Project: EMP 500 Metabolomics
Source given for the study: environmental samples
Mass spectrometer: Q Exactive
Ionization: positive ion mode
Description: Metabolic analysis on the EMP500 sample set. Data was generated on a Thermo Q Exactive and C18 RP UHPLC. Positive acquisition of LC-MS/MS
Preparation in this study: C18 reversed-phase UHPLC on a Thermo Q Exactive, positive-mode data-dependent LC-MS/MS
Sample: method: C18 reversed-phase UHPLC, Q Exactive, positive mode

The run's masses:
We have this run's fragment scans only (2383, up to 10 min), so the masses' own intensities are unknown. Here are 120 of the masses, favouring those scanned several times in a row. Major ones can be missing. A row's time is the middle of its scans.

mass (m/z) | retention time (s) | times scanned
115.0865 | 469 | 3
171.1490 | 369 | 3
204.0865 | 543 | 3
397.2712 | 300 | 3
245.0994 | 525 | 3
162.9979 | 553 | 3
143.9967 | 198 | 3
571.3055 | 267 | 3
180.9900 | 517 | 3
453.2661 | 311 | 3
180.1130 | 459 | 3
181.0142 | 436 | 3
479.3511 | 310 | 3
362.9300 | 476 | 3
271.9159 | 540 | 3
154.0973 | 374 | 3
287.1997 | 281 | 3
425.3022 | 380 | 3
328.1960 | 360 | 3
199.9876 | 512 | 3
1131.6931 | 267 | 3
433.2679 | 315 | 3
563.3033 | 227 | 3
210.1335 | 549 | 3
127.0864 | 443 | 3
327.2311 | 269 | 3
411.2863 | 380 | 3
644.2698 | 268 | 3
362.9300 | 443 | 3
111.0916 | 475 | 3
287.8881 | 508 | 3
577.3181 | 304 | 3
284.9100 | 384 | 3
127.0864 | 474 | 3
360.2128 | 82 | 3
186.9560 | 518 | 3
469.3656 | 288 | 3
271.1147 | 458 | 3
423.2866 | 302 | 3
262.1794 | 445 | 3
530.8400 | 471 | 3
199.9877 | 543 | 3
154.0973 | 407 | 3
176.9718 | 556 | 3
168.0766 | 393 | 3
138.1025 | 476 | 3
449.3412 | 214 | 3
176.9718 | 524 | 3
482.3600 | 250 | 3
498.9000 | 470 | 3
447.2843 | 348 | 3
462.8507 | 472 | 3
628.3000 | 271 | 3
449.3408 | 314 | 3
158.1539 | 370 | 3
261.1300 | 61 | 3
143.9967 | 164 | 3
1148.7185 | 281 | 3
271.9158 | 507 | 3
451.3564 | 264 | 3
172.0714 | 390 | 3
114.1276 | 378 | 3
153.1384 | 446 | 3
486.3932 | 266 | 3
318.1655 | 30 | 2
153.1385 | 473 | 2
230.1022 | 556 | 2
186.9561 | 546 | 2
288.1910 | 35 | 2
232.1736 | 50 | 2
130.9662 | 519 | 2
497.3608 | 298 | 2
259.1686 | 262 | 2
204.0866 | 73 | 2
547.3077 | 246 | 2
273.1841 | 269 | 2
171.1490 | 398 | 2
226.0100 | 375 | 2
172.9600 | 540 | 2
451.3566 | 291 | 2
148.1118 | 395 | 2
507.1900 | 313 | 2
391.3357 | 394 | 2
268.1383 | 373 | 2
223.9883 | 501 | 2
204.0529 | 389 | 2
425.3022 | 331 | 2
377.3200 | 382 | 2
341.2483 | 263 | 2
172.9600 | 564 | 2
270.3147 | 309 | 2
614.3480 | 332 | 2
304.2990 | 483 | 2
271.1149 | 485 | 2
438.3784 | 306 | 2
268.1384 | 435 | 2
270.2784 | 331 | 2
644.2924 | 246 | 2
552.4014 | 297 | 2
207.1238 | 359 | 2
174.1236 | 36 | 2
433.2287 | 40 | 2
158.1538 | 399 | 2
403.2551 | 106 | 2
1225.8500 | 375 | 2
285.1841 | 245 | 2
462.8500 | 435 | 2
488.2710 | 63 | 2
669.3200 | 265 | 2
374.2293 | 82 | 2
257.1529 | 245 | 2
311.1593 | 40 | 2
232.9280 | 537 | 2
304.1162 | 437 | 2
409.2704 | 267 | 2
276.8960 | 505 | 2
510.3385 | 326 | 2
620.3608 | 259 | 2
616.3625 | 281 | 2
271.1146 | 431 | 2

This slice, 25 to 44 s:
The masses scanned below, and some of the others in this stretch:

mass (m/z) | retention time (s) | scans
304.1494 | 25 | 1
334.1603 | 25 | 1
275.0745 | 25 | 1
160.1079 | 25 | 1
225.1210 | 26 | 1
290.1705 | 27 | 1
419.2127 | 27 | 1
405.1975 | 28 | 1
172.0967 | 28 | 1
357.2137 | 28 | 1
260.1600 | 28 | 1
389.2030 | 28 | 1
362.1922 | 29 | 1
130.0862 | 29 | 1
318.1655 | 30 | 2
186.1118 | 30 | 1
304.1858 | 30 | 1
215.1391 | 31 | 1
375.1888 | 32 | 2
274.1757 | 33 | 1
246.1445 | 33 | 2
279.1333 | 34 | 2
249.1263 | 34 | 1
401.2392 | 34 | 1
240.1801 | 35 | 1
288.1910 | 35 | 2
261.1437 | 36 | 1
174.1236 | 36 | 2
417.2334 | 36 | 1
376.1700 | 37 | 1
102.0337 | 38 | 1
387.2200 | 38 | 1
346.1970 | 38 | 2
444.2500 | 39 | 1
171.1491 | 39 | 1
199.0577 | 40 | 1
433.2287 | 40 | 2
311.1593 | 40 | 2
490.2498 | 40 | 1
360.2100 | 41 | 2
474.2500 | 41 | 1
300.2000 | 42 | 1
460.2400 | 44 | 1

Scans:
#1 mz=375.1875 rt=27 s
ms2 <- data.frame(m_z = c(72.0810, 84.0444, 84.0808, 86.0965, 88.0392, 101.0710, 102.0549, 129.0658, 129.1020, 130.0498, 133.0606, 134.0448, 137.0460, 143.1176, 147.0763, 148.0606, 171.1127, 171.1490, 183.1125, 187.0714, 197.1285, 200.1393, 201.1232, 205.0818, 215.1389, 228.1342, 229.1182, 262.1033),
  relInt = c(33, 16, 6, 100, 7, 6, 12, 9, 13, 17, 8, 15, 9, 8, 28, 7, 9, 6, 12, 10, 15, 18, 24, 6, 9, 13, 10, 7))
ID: [M+H]+ of C15H26N4O7; a weak lead is Leu-Asp-Gln, CC(C)CC(N)C(=O)NC(CC(=O)O)C(=O)NC(CCC(N)=O)C(=O)O or something close to it. Likely class: Polypeptides.
Candidates for C15H26N4O7 [M+H]+, with the chance of each: Leu-Asp-Gln, CC(C)CC(N)C(=O)NC(CC(=O)O)C(=O)NC(CCC(N)=O)C(=O)O (0.16) | something else (0.84)
Peaks: 72.0810 C4H10N+ | 84.0444 C4H6NO+ | 84.0808 C5H10N+ | 86.0965 C5H12N+ | 88.0392 C3H6NO2+ | 101.0710 C4H9N2O+ | 102.0549 C4H8NO2+ | 129.0658 C5H9N2O2+ | 129.1020 C6H13N2O+ | 130.0498 C5H8NO3+ | 133.0606 C4H9N2O3+ | 134.0448 C4H8NO4+ | 137.0460 C5H5N4O+ | 143.1176 C7H15N2O+ | 147.0763 C5H11N2O3+ | 148.0606 C5H10NO4+ | 171.1127 C8H15N2O2+ | 171.1490 C9H19N2O+ | 183.1125 C9H15N2O2+ loss of C6H12N2O5 | 187.0714 C7H11N2O4+ loss of C8H16N2O3 | 197.1285 C10H17N2O2+ loss of C5H10N2O5 | 200.1393 C9H18N3O2+ loss of C6H9NO5 | 201.1232 C9H17N2O3+ loss of C6H10N2O4 | 205.0818 C7H13N2O5+ loss of C8H14N2O2 | 215.1389 C10H19N2O3+ loss of C5H8N2O4 | 228.1342 C10H18N3O3+ loss of C5H9NO4 | 229.1182 C10H17N2O4+ loss of C5H10N2O3 | 262.1033 C9H16N3O6+ loss of C6H11NO

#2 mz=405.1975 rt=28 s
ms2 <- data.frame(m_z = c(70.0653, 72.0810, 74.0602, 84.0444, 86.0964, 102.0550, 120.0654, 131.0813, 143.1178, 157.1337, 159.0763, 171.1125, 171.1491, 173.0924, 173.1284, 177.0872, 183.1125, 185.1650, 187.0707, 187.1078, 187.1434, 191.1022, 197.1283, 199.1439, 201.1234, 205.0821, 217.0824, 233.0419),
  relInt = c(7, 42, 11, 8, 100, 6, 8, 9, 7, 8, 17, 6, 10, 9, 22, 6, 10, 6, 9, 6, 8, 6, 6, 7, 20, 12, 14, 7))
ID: Ion C16H29N4O8+, likely [M+H]+ of C16H28N4O8; structure open.
Peaks: 70.0653 C4H8N+ | 72.0810 C4H10N+ | 74.0602 C3H8NO+ | 84.0444 C4H6NO+ | 86.0964 C5H12N+ | 102.0550 C4H8NO2+ | 120.0654 C4H10NO3+ | 131.0813 C5H11N2O2+ | 143.1178 C7H15N2O+ | 157.1337 C8H17N2O+ | 159.0763 C6H11N2O3+ | 171.1125 C8H15N2O2+ | 171.1491 C9H19N2O+ | 173.0924 C7H13N2O3+ | 173.1284 C8H17N2O2+ | 177.0872 C6H13N2O4+ | 183.1125 C9H15N2O2+ | 185.1650 C10H21N2O+ | 187.0707 C7H11N2O4+ | 187.1078 C8H15N2O3+ | 187.1434 C9H19N2O2+ | 191.1022 C7H15N2O4+ | 197.1283 C10H17N2O2+ | 199.1439 C10H19N2O2+ | 201.1234 C9H17N2O3+ | 205.0821 C7H13N2O5+ | 217.0824 C8H13N2O5+ loss of C8H16N2O3

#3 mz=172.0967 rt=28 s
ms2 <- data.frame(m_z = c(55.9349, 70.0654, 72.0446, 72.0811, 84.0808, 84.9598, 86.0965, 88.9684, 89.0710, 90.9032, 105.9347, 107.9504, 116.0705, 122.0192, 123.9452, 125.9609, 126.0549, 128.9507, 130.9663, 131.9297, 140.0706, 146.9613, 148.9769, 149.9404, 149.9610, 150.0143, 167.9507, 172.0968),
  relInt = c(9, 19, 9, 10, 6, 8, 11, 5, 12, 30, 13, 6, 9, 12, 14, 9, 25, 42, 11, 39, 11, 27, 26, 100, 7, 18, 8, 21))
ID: Ion C8H14NO3+, likely [M+H]+ of C8H13NO3; structure open. Much of the strong signal is not assigned to this ion.

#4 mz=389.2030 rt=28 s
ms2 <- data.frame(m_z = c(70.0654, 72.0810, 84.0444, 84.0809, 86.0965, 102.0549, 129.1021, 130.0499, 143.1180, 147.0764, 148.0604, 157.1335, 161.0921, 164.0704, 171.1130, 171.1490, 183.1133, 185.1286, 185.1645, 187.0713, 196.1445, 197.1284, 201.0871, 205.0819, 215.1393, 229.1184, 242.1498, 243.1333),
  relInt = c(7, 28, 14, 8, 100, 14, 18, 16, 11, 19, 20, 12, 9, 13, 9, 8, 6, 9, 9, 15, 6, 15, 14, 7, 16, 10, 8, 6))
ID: Tentative composition C16H29N4O7+. Another ion of the same compound would help confirm this.
Peaks: 70.0654 C4H8N+ | 72.0810 C4H10N+ | 84.0444 C4H6NO+ | 84.0809 C5H10N+ | 86.0965 C5H12N+ | 102.0549 C4H8NO2+ | 129.1021 C6H13N2O+ | 130.0499 C5H8NO3+ | 143.1180 C7H15N2O+ | 147.0764 C5H11N2O3+ | 148.0604 C5H10NO4+ | 157.1335 C8H17N2O+ | 161.0921 C6H13N2O3+ | 164.0704 C9H10NO2+ | 171.1130 C8H15N2O2+ | 171.1490 C9H19N2O+ | 183.1133 C9H15N2O2+ | 185.1286 C9H17N2O2+ | 185.1645 C10H21N2O+ | 187.0713 C7H11N2O4+ | 196.1445 C10H18N3O+ loss of C6H11NO6 | 197.1284 C10H17N2O2+ loss of C6H12N2O5 | 201.0871 C8H13N2O4+ loss of C8H16N2O3 | 205.0819 C7H13N2O5+ loss of C9H16N2O2 | 215.1393 C10H19N2O3+ loss of C6H10N2O4 | 229.1184 C10H17N2O4+ loss of C6H12N2O3 | 242.1498 C11H20N3O3+ loss of C5H9NO4 | 243.1333 C11H19N2O4+ loss of C5H10N2O3

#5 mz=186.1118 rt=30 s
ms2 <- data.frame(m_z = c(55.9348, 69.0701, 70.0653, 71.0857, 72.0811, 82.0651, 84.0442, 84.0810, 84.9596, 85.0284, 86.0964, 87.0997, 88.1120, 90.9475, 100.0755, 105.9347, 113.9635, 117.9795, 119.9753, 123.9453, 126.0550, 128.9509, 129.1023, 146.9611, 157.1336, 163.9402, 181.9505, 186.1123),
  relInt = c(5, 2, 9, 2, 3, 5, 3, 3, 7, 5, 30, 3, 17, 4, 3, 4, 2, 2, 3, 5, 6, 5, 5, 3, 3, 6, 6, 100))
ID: Ion C9H16NO3+, likely [M+H]+ of C9H15NO3; structure open.
Peaks: 69.0701 C5H9+ loss of C4H7NO3 | 70.0653 C4H8N+ loss of C5H8O3 | 71.0857 C5H11+ loss of C4H5NO3 | 72.0811 C4H10N+ loss of C5H6O3 | 82.0651 C5H8N+ loss of C4H8O3 | 84.0442 C4H6NO+ loss of C5H10O2 | 84.0810 C5H10N+ loss of C4H6O3 | 85.0284 C4H5O2+ loss of C5H11NO | 86.0964 C5H12N+ loss of C4H4O3 | 88.1120 C5H14N+ loss of C4H2O3 | 100.0755 C5H10NO+ loss of C4H6O2 | 126.0550 C6H8NO2+ loss of C3H8O | 186.1123 C9H16NO3+ (precursor)

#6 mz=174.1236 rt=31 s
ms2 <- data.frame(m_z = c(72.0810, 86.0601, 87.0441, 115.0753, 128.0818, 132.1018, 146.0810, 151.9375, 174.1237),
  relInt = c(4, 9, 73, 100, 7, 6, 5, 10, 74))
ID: Ion C7H16N3O2+, likely [M+H]+ of C7H15N3O2; structure open. Likely class: Carboxylic acids and derivatives.
Candidates for C7H15N3O2 [M+H]+, with the chance of each: ethyl 4-(diaminomethylideneamino)butanoate, CCOC(=O)CCCNC(=N)N (in silico) (0.17) | something else (0.83)
Peaks: 72.0810 C4H10N+ loss of C3H6N2O2 | 86.0601 C4H8NO+ loss of C3H8N2O | 87.0441 C4H7O2+ loss of C3H9N3 | 115.0753 C6H11O2+ loss of CH5N3 | 128.0818 C5H10N3O+ loss of C2H6O | 132.1018 C6H14NO2+ loss of CH2N2 | 174.1237 C7H16N3O2+ (precursor)

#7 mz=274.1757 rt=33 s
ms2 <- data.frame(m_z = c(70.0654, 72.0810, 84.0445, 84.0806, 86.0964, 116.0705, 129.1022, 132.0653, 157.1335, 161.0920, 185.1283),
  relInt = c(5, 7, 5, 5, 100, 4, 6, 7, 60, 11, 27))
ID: Ion C12H24N3O4+, likely [M+H]+ of C12H23N3O4; structure open. Likely class: Polypeptides.
Candidates for C12H23N3O4 [M+H]+, with the chance of each: Ile-Ala-Ala, CCC(C)C(N)C(=O)NC(C)C(=O)NC(C)C(=O)O (0.15) | Leu-Ala-Ala, CC(C)CC(N)C(=O)NC(C)C(=O)NC(C)C(=O)O (0.11) | something else (0.74)
Peaks: 70.0654 C4H8N+ | 72.0810 C4H10N+ | 84.0445 C4H6NO+ loss of C8H18N2O3 | 84.0806 C5H10N+ loss of C7H14N2O4 | 86.0964 C5H12N+ loss of C7H12N2O4 | 116.0705 C5H10NO2+ loss of C7H14N2O2 | 129.1022 C6H13N2O+ loss of C6H11NO3 | 132.0653 C5H10NO3+ loss of C7H14N2O | 157.1335 C8H17N2O+ loss of C4H7NO3 | 161.0920 C6H13N2O3+ loss of C6H11NO | 185.1283 C9H17N2O2+ loss of C3H7NO2

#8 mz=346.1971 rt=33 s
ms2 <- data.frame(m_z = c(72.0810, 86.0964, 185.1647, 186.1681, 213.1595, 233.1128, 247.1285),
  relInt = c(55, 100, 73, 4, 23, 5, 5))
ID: Ion C15H28N3O6+, likely [M+H]+ of C15H27N3O6; structure open. Likely class: Polypeptides.
Candidates for C15H27N3O6 [M+H]+, with the chance of each: Val-Leu-Asp, CC(C)CC(NC(=O)C(N)C(C)C)C(=O)NC(CC(=O)O)C(=O)O (0.11) | Val-Ile-Asp, CCC(C)C(NC(=O)C(N)C(C)C)C(=O)NC(CC(=O)O)C(=O)O (0.05) | Leu-Val-Asp, CC(C)CC(N)C(=O)NC(C(=O)NC(CC(=O)O)C(=O)O)C(C)C (0.03) | something else (0.81)
Peaks: 72.0810 C4H10N+ | 86.0964 C5H12N+ | 185.1647 C10H21N2O+ loss of C5H7NO5 | 213.1595 C11H21N2O2+ loss of C4H7NO4 | 233.1128 C9H17N2O5+ loss of C6H11NO | 247.1285 C10H19N2O5+ loss of C5H9NO

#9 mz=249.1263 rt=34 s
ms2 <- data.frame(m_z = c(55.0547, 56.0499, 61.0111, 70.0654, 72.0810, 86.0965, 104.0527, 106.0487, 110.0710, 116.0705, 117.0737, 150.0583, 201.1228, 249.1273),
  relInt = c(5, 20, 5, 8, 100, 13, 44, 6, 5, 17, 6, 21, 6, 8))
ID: [M+H]+ of C10H20N2O3S; a weak lead is met-val, CSCCC(N)C(=O)NC(C(=O)O)C(C)C or something close to it. Likely class: Carboxylic acids and derivatives.
Candidates for C10H20N2O3S [M+H]+, with the chance of each: met-val, CSCCC(N)C(=O)NC(C(=O)O)C(C)C (0.11) | CSCCC(NC(=O)C(N)C(C)C)C(=O)O (0.05) | something else (0.84)
Peaks: 55.0547 C4H7+ loss of C6H14N2O3S | 56.0499 C3H6N+ loss of C7H15NO3S | 61.0111 C2H5S+ loss of C8H16N2O3 | 70.0654 C4H8N+ loss of C6H13NO3S | 72.0810 C4H10N+ loss of C6H11NO3S | 86.0965 C5H12N+ loss of C5H9NO3S | 104.0527 C4H10NS+ loss of C6H11NO3 | 116.0705 C5H10NO2+ loss of C5H11NOS | 150.0583 C5H12NO2S+ loss of C5H9NO | 201.1228 C9H17N2O3+ loss of CH4S | 249.1273 C10H21N2O3S+ (precursor)

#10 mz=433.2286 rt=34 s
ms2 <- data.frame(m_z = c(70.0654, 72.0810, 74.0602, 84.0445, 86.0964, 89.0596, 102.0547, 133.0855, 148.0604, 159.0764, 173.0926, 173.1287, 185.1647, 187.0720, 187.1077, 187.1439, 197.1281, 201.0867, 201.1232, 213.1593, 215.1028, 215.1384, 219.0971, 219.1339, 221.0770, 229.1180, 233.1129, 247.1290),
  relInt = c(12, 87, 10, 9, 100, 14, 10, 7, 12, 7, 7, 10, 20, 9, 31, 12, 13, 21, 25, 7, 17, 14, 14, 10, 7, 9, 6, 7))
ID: Tentative composition C18H33N4O8+. Another ion of the same compound would help confirm this.
Peaks: 70.0654 C4H8N+ | 72.0810 C4H10N+ | 74.0602 C3H8NO+ | 84.0445 C4H6NO+ | 86.0964 C5H12N+ | 89.0596 C4H9O2+ | 102.0547 C4H8NO2+ | 133.0855 C6H13O3+ | 148.0604 C5H10NO4+ | 159.0764 C6H11N2O3+ | 173.0926 C7H13N2O3+ | 173.1287 C8H17N2O2+ | 185.1647 C10H21N2O+ | 187.0720 C7H11N2O4+ | 187.1077 C8H15N2O3+ | 187.1439 C9H19N2O2+ | 197.1281 C10H17N2O2+ | 201.0867 C8H13N2O4+ | 201.1232 C9H17N2O3+ | 213.1593 C11H21N2O2+ | 215.1028 C9H15N2O4+ | 215.1384 C10H19N2O3+ | 219.0971 C8H15N2O5+ | 219.1339 C9H19N2O4+ | 221.0770 C7H13N2O6+ | 229.1180 C10H17N2O4+ | 233.1129 C9H17N2O5+ | 247.1290 C10H19N2O5+ loss of C8H14N2O3

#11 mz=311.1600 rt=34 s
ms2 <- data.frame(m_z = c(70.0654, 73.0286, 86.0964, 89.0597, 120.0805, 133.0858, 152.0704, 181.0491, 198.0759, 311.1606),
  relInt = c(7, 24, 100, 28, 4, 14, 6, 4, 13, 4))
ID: Ion C15H23N2O5+, likely [M+H]+ of C15H22N2O5; structure open. Likely class: Carboxylic acids and derivatives.
Candidates for C15H22N2O5 [M+H]+, with the chance of each: CC(C)CC(N)C(=O)NC(Cc1ccc(O)c(O)c1)C(=O)O (0.09) | CCC(C)C(N)C(=O)NC(Cc1ccc(O)c(O)c1)C(=O)O (in silico) (0.03) | something else (0.88)
Peaks: 70.0654 C4H8N+ | 73.0286 C3H5O2+ | 86.0964 C5H12N+ | 89.0597 C4H9O2+ | 120.0805 C8H10N+ loss of C7H13NO5 | 133.0858 C6H13O3+ loss of C9H10N2O2 | 152.0704 C8H10NO2+ loss of C7H13NO3 | 181.0491 C9H9O4+ loss of C6H14N2O | 198.0759 C9H12NO4+ loss of C6H11NO | 311.1606 C15H23N2O5+ (precursor)

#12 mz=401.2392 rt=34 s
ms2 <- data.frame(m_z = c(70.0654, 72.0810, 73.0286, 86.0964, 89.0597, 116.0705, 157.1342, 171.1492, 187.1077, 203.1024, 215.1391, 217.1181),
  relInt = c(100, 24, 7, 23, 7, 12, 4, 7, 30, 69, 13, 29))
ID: Ion C18H33N4O6+, likely [M+H]+ of C18H32N4O6; structure open.
Peaks: 70.0654 C4H8N+ | 72.0810 C4H10N+ | 73.0286 C3H5O2+ | 86.0964 C5H12N+ | 89.0597 C4H9O2+ | 116.0705 C5H10NO2+ | 157.1342 C8H17N2O+ | 171.1492 C9H19N2O+ | 187.1077 C8H15N2O3+ | 203.1024 C8H15N2O4+ loss of C10H18N2O2 | 215.1391 C10H19N2O3+ loss of C8H14N2O3 | 217.1181 C9H17N2O4+ loss of C9H16N2O2

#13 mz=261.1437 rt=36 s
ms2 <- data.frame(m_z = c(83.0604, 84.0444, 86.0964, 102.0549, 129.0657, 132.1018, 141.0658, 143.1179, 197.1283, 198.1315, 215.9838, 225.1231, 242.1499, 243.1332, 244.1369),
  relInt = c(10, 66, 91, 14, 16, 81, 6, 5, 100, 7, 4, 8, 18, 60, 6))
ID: Ion C11H21N2O5+, likely [M+H]+ of C11H20N2O5; structure open. Likely class: Carboxylic acids and derivatives.
Candidates for C11H20N2O5 [M+H]+, with the chance of each: glutamylisoleucine, CCC(C)C(NC(=O)C(N)CCC(=O)O)C(=O)O (0.43) | Glu-Leu, CC(C)CC(NC(=O)C(N)CCC(=O)O)C(=O)O (0.03) | gamma-Glu-Ile, CCC(C)C(NC(=O)CCC(N)C(=O)O)C(=O)O (0.03) | something else (0.51)
Peaks: 83.0604 C4H7N2+ loss of C7H14O5 | 84.0444 C4H6NO+ loss of C7H15NO4 | 86.0964 C5H12N+ loss of C6H9NO5 | 102.0549 C4H8NO2+ loss of C7H13NO3 | 129.0657 C5H9N2O2+ loss of C6H12O3 | 132.1018 C6H14NO2+ loss of C5H7NO3 | 141.0658 C6H9N2O2+ loss of C5H12O3 | 143.1179 C7H15N2O+ loss of C4H6O4 | 197.1283 C10H17N2O2+ loss of CH2O2 + H2O | 225.1231 C11H17N2O3+ loss of 2 H2O | 243.1332 C11H19N2O4+ loss of H2O

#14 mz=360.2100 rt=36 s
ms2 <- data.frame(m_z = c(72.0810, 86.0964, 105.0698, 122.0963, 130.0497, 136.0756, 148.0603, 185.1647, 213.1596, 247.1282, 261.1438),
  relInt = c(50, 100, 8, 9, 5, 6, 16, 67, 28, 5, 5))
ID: Ion C16H30N3O6+, likely [M+H]+ of C16H29N3O6; structure open. A better scan would help confirm this.
Candidates for C16H29N3O6 [M+H]+, with the chance of each: Val-Ile-Glu, CCC(C)C(NC(=O)C(N)C(C)C)C(=O)NC(CCC(=O)O)C(=O)O (0.04) | Leu-Val-Glu, CC(C)CC(N)C(=O)NC(C(=O)NC(CCC(=O)O)C(=O)O)C(C)C (0.03) | Ile-Val-Glu, CCC(C)C(N)C(=O)NC(C(=O)NC(CCC(=O)O)C(=O)O)C(C)C (0.03) | something else (0.90)
Peaks: 72.0810 C4H10N+ | 86.0964 C5H12N+ | 105.0698 C8H9+ | 122.0963 C8H12N+ | 130.0497 C5H8NO3+ | 136.0756 C8H10NO+ | 148.0603 C5H10NO4+ | 185.1647 C10H21N2O+ loss of C6H9NO5 | 213.1596 C11H21N2O2+ loss of C5H9NO4 | 247.1282 C10H19N2O5+ loss of C6H11NO | 261.1438 C11H21N2O5+ loss of C5H9NO

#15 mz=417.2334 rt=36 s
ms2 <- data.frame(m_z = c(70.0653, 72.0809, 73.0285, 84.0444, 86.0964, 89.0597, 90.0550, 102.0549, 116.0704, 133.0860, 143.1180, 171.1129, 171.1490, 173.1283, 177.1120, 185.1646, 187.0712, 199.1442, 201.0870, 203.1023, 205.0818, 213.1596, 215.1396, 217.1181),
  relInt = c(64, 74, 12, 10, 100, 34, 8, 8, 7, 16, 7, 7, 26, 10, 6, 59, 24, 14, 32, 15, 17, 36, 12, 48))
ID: Ion C18H33N4O7+, likely [M+H]+ of C18H32N4O7; structure open.
Peaks: 70.0653 C4H8N+ | 72.0809 C4H10N+ | 73.0285 C3H5O2+ | 84.0444 C4H6NO+ | 86.0964 C5H12N+ | 89.0597 C4H9O2+ | 90.0550 C3H8NO2+ | 102.0549 C4H8NO2+ | 116.0704 C5H10NO2+ | 133.0860 C6H13O3+ | 143.1180 C7H15N2O+ | 171.1129 C8H15N2O2+ | 171.1490 C9H19N2O+ | 173.1283 C8H17N2O2+ | 177.1120 C8H17O4+ | 185.1646 C10H21N2O+ | 187.0712 C7H11N2O4+ | 199.1442 C10H19N2O2+ | 201.0870 C8H13N2O4+ | 203.1023 C8H15N2O4+ | 205.0818 C7H13N2O5+ | 213.1596 C11H21N2O2+ | 215.1396 C10H19N2O3+ | 217.1181 C9H17N2O4+

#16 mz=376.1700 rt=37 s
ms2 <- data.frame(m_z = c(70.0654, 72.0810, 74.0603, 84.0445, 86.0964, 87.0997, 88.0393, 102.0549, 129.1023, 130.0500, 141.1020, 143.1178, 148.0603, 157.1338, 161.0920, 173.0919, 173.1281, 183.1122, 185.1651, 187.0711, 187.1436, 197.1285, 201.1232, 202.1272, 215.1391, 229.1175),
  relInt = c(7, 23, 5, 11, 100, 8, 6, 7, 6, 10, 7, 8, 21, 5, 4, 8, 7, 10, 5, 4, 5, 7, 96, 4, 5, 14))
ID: Ion C15H26N3O8+, likely [M+H]+ of C15H25N3O8; structure open.
Candidates for C15H25N3O8 [M+H]+, with the chance of each: Asp-Ile-Glu, CCC(C)C(NC(=O)C(N)CC(=O)O)C(=O)NC(CCC(=O)O)C(=O)O (0.07) | Asp-Leu-Glu, CC(C)CC(NC(=O)C(N)CC(=O)O)C(=O)NC(CCC(=O)O)C(=O)O (0.05) | something else (0.88)
Peaks: 70.0654 C4H8N+ | 72.0810 C4H10N+ | 74.0603 C3H8NO+ | 84.0445 C4H6NO+ | 86.0964 C5H12N+ | 88.0393 C3H6NO2+ | 102.0549 C4H8NO2+ | 129.1023 C6H13N2O+ | 130.0500 C5H8NO3+ | 141.1020 C7H13N2O+ | 143.1178 C7H15N2O+ | 148.0603 C5H10NO4+ | 157.1338 C8H17N2O+ | 161.0920 C6H13N2O3+ | 173.0919 C7H13N2O3+ | 173.1281 C8H17N2O2+ | 183.1122 C9H15N2O2+ loss of C6H11NO6 | 185.1651 C10H21N2O+ loss of C5H5NO7 | 187.0711 C7H11N2O4+ loss of C8H15NO4 | 187.1436 C9H19N2O2+ loss of C6H7NO6 | 197.1285 C10H17N2O2+ loss of C5H9NO6 | 201.1232 C9H17N2O3+ loss of C6H9NO5 | 215.1391 C10H19N2O3+ loss of C5H7NO5 | 229.1175 C10H17N2O4+ loss of C5H9NO4

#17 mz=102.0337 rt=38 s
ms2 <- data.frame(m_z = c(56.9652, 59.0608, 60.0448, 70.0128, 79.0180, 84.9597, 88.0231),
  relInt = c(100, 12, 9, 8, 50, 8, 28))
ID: Not annotated.

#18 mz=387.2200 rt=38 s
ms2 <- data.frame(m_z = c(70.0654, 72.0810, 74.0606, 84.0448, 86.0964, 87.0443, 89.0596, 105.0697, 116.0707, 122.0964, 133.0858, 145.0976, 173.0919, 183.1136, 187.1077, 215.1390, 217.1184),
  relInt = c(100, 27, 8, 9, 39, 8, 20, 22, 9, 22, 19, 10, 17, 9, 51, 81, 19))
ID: Low-mass fragments fit 173.0919 C7H13N2O3+, 122.0964 C8H12N+, 116.0707 C5H10NO2+, 105.0697 C8H9+, 89.0596 C4H9O2+, 87.0443 C4H7O2+, 86.0964 C5H12N+, 84.0448 C4H6NO+, 74.0606 C3H8NO+, 72.0810 C4H10N+, 70.0654 C4H8N+.

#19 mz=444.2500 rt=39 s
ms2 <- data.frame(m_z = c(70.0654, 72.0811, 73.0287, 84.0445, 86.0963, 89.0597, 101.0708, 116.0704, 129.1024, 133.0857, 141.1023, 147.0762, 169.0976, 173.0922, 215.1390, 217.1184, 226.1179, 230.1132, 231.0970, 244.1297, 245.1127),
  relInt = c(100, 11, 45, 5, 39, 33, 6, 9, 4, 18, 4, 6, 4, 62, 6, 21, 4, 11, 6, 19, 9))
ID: Low-mass fragments fit 173.0922 C7H13N2O3+, 147.0762 C5H11N2O3+, 116.0704 C5H10NO2+, 101.0708 C4H9N2O+, 89.0597 C4H9O2+, 86.0963 C5H12N+, 73.0287 C3H5O2+, 72.0811 C4H10N+, 70.0654 C4H8N+.

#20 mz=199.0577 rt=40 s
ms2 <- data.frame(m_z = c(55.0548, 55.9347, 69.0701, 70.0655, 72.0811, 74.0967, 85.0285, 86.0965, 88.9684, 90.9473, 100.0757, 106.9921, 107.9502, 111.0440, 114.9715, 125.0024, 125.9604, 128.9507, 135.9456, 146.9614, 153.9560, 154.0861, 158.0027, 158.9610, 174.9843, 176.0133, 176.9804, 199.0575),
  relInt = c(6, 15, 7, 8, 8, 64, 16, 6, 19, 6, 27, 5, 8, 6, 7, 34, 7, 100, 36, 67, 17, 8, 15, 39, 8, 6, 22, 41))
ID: Tentative composition C7H12NaO5+. Another ion of the same compound would help confirm this. Much of the strong signal is not assigned to this ion.

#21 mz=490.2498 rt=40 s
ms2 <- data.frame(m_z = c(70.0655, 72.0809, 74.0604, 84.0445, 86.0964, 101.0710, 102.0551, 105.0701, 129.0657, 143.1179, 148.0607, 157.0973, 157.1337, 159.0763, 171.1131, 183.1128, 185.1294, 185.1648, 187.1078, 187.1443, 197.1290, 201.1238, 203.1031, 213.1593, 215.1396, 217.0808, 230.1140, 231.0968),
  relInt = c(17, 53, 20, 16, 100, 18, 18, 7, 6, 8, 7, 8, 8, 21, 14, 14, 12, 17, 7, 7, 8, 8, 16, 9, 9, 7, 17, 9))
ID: Tentative composition C20H36N5O9+. A better scan would help confirm this.
Peaks: 70.0655 C4H8N+ | 72.0809 C4H10N+ | 74.0604 C3H8NO+ | 84.0445 C4H6NO+ | 86.0964 C5H12N+ | 101.0710 C4H9N2O+ | 102.0551 C4H8NO2+ | 105.0701 C8H9+ | 129.0657 C5H9N2O2+ | 143.1179 C7H15N2O+ | 148.0607 C5H10NO4+ | 157.0973 C7H13N2O2+ | 157.1337 C8H17N2O+ | 159.0763 C6H11N2O3+ | 171.1131 C8H15N2O2+ | 183.1128 C9H15N2O2+ | 185.1294 C9H17N2O2+ | 185.1648 C10H21N2O+ | 187.1078 C8H15N2O3+ | 187.1443 C9H19N2O2+ | 197.1290 C10H17N2O2+ | 201.1238 C9H17N2O3+ | 203.1031 C8H15N2O4+ | 213.1593 C11H21N2O2+ | 215.1396 C10H19N2O3+ | 230.1140 C9H16N3O4+ | 231.0968 C9H15N2O5+

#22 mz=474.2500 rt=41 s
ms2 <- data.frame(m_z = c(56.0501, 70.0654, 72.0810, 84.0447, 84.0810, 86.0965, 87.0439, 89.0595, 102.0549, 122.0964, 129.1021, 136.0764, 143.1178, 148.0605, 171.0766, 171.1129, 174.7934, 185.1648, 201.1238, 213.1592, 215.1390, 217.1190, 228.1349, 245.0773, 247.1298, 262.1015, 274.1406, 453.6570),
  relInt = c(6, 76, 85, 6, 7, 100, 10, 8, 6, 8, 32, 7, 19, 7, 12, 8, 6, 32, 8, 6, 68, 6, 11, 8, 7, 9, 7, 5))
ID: Low-mass fragments fit 171.1129 C8H15N2O2+, 136.0764 C8H10NO+, 122.0964 C8H12N+, 102.0549 C4H8NO2+, 89.0595 C4H9O2+, 87.0439 C4H7O2+, 86.0965 C5H12N+, 84.0810 C5H10N+, 84.0447 C4H6NO+, 72.0810 C4H10N+, 70.0654 C4H8N+, 56.0501 C3H6N+.

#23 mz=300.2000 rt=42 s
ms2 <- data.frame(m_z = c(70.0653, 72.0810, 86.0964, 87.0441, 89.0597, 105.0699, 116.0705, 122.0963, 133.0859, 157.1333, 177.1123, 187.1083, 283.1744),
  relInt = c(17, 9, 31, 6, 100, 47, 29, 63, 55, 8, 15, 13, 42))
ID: Composition C12H30NO7+; not identified further. Likely class: Organooxygen compounds.
Peaks: 87.0441 C4H7O2+ | 89.0597 C4H9O2+ | 105.0699 C8H9+ | 133.0859 C6H13O3+ | 283.1744 C12H27O7+ loss of NH3

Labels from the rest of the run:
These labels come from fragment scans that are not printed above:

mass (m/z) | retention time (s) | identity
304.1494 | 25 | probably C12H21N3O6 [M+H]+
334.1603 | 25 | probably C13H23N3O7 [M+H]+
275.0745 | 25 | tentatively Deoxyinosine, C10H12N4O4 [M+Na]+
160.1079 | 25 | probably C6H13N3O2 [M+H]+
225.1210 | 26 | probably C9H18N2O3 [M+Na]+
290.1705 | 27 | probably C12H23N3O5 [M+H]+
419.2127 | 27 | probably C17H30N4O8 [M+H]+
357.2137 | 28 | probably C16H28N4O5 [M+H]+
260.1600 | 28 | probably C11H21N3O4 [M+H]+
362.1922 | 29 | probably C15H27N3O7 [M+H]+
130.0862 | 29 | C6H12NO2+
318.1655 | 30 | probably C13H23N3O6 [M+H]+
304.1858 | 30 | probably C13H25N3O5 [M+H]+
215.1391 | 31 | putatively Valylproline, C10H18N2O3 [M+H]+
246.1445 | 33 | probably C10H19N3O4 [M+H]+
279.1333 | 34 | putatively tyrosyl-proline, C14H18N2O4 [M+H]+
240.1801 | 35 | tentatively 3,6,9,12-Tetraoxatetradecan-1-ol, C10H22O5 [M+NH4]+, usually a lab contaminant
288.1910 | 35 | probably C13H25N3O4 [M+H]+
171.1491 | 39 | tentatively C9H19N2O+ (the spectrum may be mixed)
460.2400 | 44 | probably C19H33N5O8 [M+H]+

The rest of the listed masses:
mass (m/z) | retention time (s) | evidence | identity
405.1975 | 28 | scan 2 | probably C16H28N4O8 [M+H]+
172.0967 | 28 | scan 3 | probably C8H13NO3 [M+H]+ (the spectrum may be mixed)
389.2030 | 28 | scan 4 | tentatively C16H29N4O7+
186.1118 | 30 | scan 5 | probably C9H15NO3 [M+H]+
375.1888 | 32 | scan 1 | tentatively Leu-Asp-Gln or an isomer, C15H26N4O7 [M+H]+
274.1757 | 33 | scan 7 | probably C12H23N3O4 [M+H]+
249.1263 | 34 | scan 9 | tentatively met-val or an isomer, C10H20N2O3S [M+H]+
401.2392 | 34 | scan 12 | probably C18H32N4O6 [M+H]+
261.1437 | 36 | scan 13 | probably C11H20N2O5 [M+H]+
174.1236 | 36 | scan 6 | probably C7H15N3O2 [M+H]+
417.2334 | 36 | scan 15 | probably C18H32N4O7 [M+H]+
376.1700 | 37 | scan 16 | probably C15H25N3O8 [M+H]+
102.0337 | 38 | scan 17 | unlabelled
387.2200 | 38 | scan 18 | unlabelled
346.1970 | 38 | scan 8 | probably C15H27N3O6 [M+H]+
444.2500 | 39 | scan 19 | unlabelled
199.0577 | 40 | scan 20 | tentatively C7H12NaO5+ (the spectrum may be mixed)
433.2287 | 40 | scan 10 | tentatively C18H33N4O8+
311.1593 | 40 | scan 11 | probably C15H22N2O5 [M+H]+
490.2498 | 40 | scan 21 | tentatively C20H36N5O9+
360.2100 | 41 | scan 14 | probably C16H29N3O6 [M+H]+
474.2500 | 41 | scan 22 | unlabelled
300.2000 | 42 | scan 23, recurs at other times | C12H30NO7+ (perhaps background, or a peak's tail)